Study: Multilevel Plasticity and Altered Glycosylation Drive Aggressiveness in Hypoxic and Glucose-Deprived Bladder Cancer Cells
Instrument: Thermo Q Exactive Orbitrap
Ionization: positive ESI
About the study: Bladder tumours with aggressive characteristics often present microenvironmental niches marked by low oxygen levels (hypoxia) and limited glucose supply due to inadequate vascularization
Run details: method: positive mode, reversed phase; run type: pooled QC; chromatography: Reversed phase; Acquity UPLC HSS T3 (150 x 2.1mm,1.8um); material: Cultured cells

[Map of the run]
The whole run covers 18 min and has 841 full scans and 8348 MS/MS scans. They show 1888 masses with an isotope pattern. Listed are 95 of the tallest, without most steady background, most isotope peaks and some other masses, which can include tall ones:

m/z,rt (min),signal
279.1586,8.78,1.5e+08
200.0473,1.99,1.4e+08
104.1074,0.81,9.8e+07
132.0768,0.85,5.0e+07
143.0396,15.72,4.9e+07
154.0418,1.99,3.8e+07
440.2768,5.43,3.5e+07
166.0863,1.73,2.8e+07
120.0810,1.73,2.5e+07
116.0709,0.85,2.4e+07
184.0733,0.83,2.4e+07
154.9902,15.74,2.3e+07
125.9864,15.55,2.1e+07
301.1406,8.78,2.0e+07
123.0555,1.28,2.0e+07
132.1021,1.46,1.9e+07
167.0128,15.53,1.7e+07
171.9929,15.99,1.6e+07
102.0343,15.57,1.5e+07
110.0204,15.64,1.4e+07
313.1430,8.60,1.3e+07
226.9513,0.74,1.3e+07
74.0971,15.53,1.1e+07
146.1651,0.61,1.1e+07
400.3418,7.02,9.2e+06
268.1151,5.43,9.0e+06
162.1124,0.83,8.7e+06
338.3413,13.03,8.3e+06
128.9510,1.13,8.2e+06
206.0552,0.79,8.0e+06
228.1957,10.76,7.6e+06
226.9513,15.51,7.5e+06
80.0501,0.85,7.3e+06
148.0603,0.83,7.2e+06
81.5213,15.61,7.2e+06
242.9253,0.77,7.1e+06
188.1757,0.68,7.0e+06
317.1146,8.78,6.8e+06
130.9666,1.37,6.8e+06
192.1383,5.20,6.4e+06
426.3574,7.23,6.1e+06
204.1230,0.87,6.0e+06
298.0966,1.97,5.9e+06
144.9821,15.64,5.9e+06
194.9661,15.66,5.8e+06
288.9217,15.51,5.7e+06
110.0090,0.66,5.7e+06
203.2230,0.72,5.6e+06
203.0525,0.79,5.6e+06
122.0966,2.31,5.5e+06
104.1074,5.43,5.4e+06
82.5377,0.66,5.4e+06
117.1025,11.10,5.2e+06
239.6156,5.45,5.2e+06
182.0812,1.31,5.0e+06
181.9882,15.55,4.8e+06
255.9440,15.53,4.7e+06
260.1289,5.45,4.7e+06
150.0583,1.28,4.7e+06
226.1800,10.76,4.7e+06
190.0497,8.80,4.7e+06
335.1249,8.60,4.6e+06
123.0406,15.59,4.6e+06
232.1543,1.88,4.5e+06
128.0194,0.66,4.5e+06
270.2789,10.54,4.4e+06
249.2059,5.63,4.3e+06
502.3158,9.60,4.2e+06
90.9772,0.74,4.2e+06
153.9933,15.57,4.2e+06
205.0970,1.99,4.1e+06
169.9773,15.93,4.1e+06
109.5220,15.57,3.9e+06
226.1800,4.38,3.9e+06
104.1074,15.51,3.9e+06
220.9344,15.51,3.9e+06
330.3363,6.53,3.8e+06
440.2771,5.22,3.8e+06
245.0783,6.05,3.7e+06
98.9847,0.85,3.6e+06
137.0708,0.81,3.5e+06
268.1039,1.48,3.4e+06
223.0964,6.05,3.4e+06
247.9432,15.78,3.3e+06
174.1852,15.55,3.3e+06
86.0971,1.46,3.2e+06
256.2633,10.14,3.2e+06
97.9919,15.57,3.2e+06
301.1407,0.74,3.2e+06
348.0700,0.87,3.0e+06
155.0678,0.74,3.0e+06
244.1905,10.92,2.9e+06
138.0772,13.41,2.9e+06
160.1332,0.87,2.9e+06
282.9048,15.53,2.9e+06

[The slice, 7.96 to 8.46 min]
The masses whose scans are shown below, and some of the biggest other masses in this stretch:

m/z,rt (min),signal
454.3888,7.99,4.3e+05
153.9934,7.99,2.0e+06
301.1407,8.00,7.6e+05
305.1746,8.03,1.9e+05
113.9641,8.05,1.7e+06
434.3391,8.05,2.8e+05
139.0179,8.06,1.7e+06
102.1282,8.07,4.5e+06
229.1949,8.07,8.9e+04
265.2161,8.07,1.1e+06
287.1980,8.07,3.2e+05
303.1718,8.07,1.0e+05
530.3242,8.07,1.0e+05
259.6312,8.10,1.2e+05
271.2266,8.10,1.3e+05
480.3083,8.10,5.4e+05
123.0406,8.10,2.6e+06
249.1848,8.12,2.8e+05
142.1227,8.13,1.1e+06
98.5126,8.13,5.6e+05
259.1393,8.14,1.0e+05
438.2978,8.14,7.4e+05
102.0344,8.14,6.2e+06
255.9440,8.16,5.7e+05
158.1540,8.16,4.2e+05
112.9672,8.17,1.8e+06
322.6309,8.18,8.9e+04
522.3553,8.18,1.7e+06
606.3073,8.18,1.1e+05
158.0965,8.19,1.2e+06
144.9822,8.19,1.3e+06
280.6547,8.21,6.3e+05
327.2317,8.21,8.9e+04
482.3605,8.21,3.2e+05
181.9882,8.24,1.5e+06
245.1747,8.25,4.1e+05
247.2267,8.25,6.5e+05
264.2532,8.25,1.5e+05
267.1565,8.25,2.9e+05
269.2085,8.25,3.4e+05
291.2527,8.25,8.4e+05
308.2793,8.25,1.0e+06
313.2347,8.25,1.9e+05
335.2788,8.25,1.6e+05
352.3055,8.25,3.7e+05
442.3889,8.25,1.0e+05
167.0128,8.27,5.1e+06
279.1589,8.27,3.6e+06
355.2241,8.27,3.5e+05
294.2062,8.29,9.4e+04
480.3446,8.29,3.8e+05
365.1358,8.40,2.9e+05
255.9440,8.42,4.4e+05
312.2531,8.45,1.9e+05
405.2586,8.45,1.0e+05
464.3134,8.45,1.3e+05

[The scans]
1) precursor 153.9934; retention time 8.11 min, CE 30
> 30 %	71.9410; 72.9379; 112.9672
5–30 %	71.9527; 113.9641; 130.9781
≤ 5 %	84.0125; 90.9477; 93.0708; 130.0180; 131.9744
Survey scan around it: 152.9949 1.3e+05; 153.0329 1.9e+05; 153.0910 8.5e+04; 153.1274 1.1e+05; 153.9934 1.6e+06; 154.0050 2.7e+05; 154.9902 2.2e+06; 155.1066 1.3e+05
Reads as inorganic or metal-containing ion. (p = 0.80)

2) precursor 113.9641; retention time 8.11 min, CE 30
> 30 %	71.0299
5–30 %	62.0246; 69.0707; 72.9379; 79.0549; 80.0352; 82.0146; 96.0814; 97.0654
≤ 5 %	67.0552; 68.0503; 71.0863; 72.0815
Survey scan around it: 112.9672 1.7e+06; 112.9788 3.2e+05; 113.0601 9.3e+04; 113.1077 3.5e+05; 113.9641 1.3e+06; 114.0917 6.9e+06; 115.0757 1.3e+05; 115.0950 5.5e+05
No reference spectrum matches. No confident formula. The spectrum may be mixed.

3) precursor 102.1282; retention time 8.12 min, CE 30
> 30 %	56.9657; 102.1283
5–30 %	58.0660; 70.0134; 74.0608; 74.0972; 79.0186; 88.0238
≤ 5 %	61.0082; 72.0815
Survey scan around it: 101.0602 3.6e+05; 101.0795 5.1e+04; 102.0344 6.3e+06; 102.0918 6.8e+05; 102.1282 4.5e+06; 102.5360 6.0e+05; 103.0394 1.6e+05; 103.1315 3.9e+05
Tentative composition C6H16N+. This spectrum alone may not be enough to confirm it. The spectrum may be mixed.

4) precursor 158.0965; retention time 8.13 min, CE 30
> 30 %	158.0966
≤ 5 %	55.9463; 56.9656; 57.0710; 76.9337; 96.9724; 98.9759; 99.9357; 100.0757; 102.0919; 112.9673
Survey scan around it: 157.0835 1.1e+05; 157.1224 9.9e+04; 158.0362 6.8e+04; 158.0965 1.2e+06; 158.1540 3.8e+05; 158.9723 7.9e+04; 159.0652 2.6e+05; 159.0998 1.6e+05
Tentative composition C11H12N+. May be an in-source fragment.

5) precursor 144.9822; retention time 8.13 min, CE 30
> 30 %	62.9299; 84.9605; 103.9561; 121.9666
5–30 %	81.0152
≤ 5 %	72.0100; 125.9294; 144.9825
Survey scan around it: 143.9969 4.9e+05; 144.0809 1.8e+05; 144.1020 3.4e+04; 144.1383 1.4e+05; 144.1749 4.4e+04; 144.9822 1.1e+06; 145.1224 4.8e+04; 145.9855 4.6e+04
Reads as inorganic or metal-containing ion. (p = 0.80)

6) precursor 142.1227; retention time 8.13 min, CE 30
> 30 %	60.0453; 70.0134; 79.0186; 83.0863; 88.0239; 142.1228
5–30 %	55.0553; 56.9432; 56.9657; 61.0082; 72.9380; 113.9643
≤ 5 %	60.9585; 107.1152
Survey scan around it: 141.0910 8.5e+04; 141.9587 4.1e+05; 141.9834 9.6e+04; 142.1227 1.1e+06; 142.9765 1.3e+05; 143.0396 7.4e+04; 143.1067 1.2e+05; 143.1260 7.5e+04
Ion formula C8H16NO+; adduct and structure open. Much of the strong signal is not assigned to this ion.

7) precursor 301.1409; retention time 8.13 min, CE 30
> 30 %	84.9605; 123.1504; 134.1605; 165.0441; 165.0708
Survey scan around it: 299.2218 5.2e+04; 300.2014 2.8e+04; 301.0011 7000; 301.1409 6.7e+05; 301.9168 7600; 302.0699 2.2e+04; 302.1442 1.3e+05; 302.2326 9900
Ion formula C16H22NaO4+; adduct and structure open. Another ion of the same compound would help confirm this. Much of the strong signal is not assigned to this ion.

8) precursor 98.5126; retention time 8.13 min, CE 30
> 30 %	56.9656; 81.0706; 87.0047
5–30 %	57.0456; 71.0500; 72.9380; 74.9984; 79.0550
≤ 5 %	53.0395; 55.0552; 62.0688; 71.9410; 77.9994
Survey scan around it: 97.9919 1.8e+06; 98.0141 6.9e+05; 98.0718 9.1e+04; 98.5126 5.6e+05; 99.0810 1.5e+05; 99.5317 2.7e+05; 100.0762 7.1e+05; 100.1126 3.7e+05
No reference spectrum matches. No confident formula. The spectrum may be mixed.

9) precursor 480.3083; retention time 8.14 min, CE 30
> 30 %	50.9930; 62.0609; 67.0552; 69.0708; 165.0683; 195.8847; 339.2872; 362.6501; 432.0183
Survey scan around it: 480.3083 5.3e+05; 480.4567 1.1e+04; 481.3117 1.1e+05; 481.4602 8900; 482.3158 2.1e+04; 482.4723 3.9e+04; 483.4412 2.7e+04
Tentative composition C23H47NO7P+. (p = 0.87). Class: Glycerophospholipids.
Annotated peaks: 62.0609 C2H8NO+ | 67.0552 C5H7+ | 69.0708 C5H9+ | 165.0683 C6H14O3P+

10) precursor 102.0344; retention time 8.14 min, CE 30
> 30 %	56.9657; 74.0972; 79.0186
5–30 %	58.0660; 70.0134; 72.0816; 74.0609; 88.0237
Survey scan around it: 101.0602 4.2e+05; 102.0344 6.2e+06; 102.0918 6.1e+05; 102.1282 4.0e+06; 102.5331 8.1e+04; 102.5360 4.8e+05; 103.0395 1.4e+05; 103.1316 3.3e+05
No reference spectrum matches. No confident formula.

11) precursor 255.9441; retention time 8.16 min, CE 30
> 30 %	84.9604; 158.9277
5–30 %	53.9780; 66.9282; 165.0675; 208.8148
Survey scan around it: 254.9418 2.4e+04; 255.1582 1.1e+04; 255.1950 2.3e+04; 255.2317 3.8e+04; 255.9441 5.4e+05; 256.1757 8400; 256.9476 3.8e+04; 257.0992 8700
Reads as inorganic or metal-containing ion. (p = 0.80)

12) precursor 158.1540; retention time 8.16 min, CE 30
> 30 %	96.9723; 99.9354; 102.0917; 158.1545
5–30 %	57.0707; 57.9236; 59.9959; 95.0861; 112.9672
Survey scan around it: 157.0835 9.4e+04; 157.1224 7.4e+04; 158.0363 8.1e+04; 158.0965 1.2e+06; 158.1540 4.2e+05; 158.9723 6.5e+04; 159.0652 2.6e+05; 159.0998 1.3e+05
Ion C9H20NO+, likely [M+H]+ of C9H19NO; structure open. The spectrum may be mixed.

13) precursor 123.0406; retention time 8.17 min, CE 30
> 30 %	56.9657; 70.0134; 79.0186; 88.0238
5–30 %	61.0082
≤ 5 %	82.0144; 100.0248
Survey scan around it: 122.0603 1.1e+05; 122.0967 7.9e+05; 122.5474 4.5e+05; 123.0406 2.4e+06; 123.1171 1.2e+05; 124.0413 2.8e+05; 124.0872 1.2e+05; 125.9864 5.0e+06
Probably not a sample metabolite as such: magnesium adduct ion, MgC4H7N2O+. (p = 0.75)

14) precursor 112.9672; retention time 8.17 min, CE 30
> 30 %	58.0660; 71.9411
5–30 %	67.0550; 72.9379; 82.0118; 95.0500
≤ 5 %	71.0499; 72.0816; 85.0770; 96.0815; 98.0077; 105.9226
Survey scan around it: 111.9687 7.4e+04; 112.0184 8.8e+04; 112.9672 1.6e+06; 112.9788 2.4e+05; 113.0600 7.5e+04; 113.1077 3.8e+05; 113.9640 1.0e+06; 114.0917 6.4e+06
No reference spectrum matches. No confident formula.

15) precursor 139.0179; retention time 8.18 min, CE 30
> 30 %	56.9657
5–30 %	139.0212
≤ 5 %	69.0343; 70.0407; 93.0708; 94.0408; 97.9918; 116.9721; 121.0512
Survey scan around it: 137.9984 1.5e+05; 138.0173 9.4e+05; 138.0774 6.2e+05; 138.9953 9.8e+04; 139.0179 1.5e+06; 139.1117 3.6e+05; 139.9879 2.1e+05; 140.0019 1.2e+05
Probably not a sample metabolite as such: calcium adduct ion, CaC4H7N2O+. (p = 0.92)

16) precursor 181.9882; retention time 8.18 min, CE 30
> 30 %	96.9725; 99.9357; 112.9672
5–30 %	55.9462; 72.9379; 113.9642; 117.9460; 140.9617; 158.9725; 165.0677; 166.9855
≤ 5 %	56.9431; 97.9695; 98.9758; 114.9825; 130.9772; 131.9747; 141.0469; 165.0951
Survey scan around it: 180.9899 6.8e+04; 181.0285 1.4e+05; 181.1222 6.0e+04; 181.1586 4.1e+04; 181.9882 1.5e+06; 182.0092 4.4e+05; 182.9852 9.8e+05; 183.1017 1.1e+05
Reads as inorganic or metal-containing ion. (p = 0.80)

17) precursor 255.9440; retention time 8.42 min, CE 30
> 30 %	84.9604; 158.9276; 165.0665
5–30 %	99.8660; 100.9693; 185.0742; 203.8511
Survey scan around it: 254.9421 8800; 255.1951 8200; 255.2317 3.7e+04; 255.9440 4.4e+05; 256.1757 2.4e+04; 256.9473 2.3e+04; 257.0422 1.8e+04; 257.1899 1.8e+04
Reads as inorganic or metal-containing ion. A better scan would help confirm this. (p = 0.78)

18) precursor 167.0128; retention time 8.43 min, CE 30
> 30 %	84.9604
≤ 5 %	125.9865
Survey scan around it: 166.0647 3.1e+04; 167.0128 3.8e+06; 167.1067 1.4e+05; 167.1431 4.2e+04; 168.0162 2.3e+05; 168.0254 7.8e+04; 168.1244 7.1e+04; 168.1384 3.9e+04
Reads as inorganic or metal-containing ion. (p = 0.80)

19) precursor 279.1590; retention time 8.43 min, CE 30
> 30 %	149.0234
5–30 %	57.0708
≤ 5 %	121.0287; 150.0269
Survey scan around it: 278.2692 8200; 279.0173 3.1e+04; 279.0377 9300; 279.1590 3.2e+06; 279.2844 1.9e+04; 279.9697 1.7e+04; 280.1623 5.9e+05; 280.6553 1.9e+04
[M+H]+ of C16H22O4; a weak lead is Dibutyl phthalate, CCCCOC(=O)c1ccccc1C(=O)OCCCC or something close to it. (p = 0.68). Class: Benzene and substituted derivatives.
Annotated peaks: 57.0708 C4H9+ | 149.0234 C8H5O3+

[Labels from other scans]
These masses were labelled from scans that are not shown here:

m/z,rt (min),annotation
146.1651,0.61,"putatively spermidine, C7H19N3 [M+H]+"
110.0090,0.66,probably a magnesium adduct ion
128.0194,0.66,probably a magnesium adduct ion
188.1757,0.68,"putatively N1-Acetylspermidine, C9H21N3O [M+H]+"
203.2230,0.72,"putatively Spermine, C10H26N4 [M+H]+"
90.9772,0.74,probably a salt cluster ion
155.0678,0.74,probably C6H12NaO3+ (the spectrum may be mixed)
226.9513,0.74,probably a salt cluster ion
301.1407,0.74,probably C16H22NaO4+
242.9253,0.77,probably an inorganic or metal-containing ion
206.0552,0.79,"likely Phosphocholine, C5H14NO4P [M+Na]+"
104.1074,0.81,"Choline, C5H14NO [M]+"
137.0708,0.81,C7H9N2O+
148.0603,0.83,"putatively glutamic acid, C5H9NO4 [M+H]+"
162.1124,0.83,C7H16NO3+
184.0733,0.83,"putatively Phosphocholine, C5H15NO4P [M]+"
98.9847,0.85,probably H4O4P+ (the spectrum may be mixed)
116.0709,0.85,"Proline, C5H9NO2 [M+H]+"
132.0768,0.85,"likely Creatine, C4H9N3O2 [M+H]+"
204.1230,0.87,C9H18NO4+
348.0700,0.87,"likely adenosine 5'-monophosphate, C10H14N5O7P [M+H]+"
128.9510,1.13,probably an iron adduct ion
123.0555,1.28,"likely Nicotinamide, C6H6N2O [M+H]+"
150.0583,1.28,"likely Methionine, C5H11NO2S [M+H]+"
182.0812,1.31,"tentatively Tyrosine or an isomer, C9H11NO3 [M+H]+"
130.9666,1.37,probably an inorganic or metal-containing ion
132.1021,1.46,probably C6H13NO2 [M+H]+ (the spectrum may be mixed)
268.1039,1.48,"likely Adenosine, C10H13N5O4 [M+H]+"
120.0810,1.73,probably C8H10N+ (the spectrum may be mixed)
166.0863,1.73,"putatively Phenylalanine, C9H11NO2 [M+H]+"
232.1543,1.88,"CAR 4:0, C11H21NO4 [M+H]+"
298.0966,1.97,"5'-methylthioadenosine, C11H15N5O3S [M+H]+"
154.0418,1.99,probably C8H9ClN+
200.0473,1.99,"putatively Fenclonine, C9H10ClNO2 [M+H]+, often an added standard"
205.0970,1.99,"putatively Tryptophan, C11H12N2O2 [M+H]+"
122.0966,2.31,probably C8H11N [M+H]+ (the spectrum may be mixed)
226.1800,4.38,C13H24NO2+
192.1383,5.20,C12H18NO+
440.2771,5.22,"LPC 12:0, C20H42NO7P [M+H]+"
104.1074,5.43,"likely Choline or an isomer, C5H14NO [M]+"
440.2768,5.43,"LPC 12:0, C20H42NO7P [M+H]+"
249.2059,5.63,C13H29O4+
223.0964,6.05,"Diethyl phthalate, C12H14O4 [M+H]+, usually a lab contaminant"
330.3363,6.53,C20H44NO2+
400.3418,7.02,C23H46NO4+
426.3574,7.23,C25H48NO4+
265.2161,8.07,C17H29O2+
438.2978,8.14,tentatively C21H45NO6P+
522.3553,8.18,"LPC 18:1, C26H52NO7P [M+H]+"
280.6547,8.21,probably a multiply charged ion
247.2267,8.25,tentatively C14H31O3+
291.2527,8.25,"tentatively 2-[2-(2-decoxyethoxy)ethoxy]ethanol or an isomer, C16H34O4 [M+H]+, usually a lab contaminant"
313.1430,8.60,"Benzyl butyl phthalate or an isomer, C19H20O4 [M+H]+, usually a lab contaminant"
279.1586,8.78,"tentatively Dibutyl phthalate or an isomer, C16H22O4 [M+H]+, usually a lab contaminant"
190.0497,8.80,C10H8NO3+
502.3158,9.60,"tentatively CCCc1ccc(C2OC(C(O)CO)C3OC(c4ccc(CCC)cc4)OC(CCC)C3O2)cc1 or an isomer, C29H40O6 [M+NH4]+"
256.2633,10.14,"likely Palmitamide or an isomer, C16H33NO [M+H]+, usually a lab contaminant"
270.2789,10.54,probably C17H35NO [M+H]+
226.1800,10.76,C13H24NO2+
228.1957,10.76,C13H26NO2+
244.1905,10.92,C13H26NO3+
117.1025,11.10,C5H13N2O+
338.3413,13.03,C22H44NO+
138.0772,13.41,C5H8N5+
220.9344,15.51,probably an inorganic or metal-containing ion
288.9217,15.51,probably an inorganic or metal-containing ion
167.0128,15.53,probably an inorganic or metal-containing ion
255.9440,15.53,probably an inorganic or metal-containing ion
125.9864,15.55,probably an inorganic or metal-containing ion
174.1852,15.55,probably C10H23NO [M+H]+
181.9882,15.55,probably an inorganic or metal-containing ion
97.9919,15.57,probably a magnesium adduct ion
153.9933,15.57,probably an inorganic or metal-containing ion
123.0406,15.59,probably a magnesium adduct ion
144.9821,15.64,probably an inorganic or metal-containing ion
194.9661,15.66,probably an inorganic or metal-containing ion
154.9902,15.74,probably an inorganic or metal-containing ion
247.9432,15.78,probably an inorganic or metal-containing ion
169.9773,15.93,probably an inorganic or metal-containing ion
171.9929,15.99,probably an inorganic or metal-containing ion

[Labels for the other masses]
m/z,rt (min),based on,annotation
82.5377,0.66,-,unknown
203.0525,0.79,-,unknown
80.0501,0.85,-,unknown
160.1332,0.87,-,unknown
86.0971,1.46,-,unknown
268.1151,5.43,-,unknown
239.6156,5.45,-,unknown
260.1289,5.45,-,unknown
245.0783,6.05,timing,"probably [M+Na]+ of the molecule that gives 223.0964 (Diethyl phthalate), usually a lab contaminant"
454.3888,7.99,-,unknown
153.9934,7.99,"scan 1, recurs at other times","probably an inorganic or metal-containing ion (perhaps background, or a peak's tail)"
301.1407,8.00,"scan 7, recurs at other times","probably C16H22NaO4+ (the spectrum may be mixed) (perhaps background, or a peak's tail)"
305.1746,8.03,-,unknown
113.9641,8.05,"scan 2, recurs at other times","unknown (perhaps background, or a peak's tail)"
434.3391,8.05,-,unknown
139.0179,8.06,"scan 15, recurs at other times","probably a calcium adduct ion (perhaps background, or a peak's tail)"
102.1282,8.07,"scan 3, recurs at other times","tentatively C6H16N+ (the spectrum may be mixed) (perhaps background, or a peak's tail)"
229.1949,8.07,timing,probably [M+H-2H2O]+ of the molecule that gives 265.2161 (C17H28O2)
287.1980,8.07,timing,probably [M+Na]+ of the molecule that gives 265.2161 (C17H28O2)
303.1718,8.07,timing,probably [M+K]+ of the molecule that gives 265.2161 (C17H28O2)
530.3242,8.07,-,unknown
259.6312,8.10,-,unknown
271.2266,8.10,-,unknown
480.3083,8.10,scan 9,tentatively C23H47NO7P+
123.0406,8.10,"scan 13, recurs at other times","probably a magnesium adduct ion (perhaps background, or a peak's tail)"
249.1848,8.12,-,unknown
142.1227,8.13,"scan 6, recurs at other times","probably C8H16NO+ (the spectrum may be mixed) (perhaps background, or a peak's tail)"
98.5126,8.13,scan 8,unknown
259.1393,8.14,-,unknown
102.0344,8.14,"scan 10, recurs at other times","unknown (perhaps background, or a peak's tail)"
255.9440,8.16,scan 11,probably an inorganic or metal-containing ion
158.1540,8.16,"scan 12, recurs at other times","probably C9H19NO [M+H]+ (the spectrum may be mixed) (perhaps background, or a peak's tail)"
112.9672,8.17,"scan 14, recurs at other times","unknown (perhaps background, or a peak's tail)"
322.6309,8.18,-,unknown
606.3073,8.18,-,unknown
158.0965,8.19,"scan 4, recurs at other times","tentatively C11H12N+ (perhaps background, or a peak's tail)"
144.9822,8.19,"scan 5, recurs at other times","probably an inorganic or metal-containing ion (perhaps background, or a peak's tail)"
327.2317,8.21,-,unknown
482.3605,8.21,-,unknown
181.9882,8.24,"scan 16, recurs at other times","probably an inorganic or metal-containing ion (perhaps background, or a peak's tail)"
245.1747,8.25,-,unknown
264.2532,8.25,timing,probably [M+NH4]+ of the molecule that gives 247.2267 (tentatively C14H30O3)
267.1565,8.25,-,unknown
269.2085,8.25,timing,probably [M+Na]+ of the molecule that gives 247.2267 (tentatively C14H30O3)
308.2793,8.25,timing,"probably [M+NH4]+ of the molecule that gives 291.2527 (tentatively 2-[2-(2-decoxyethoxy)ethoxy]ethanol or an isomer), usually a lab contaminant"
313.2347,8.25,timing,"probably [M+Na]+ of the molecule that gives 291.2527 (tentatively 2-[2-(2-decoxyethoxy)ethoxy]ethanol or an isomer), usually a lab contaminant"
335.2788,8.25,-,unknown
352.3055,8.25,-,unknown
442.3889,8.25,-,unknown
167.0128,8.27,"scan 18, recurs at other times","probably an inorganic or metal-containing ion (perhaps background, or a peak's tail)"
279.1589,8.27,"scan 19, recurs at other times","tentatively Dibutyl phthalate or an isomer, C16H22O4 [M+H]+, usually a lab contaminant (perhaps background, or a peak's tail)"
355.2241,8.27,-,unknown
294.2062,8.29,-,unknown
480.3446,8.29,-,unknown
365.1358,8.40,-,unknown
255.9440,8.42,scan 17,probably an inorganic or metal-containing ion
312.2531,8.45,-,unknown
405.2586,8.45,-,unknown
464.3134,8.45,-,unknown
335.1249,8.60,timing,"probably [M+Na]+ of the molecule that gives 313.1430 (Benzyl butyl phthalate or an isomer), usually a lab contaminant"
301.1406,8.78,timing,"probably [M+Na]+ of the molecule that gives 279.1586 (tentatively Dibutyl phthalate or an isomer), usually a lab contaminant"
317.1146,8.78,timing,"probably [M+K]+ of the molecule that gives 279.1586 (tentatively Dibutyl phthalate or an isomer), usually a lab contaminant"
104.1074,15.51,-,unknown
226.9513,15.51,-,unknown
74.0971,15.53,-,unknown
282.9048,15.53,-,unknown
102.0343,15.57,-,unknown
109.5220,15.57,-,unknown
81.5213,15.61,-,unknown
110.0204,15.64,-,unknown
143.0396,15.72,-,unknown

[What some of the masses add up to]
- At 6.05 min, 2 masses probably come from one molecule, Diethyl phthalate (C12H14O4), usually a lab contaminant: 223.0964 [M+H]+ and 245.0783 [M+Na]+.
- At 8.07 min, 4 masses probably come from one molecule, C17H28O2: 265.2161 [M+H]+, 287.1980 [M+Na]+, 303.1718 [M+K]+ and 229.1949 [M+H-2H2O]+.
- At 8.25 min, 3 masses probably come from one molecule, tentatively 2-[2-(2-decoxyethoxy)ethoxy]ethanol or an isomer (C16H34O4), usually a lab contaminant: 291.2527 [M+H]+, 313.2347 [M+Na]+ and 308.2793 [M+NH4]+.
- At 8.25 min, 3 masses probably come from one molecule, C14H30O3: 247.2267 [M+H]+, 269.2085 [M+Na]+ and 264.2532 [M+NH4]+.
- At 8.60 min, 2 masses probably come from one molecule, Benzyl butyl phthalate or an isomer (C19H20O4), usually a lab contaminant: 313.1430 [M+H]+ and 335.1249 [M+Na]+.
- At 8.78 min, 3 masses probably come from one molecule, tentatively Dibutyl phthalate or an isomer (C16H22O4), usually a lab contaminant: 279.1586 [M+H]+, 301.1406 [M+Na]+ and 317.1146 [M+K]+.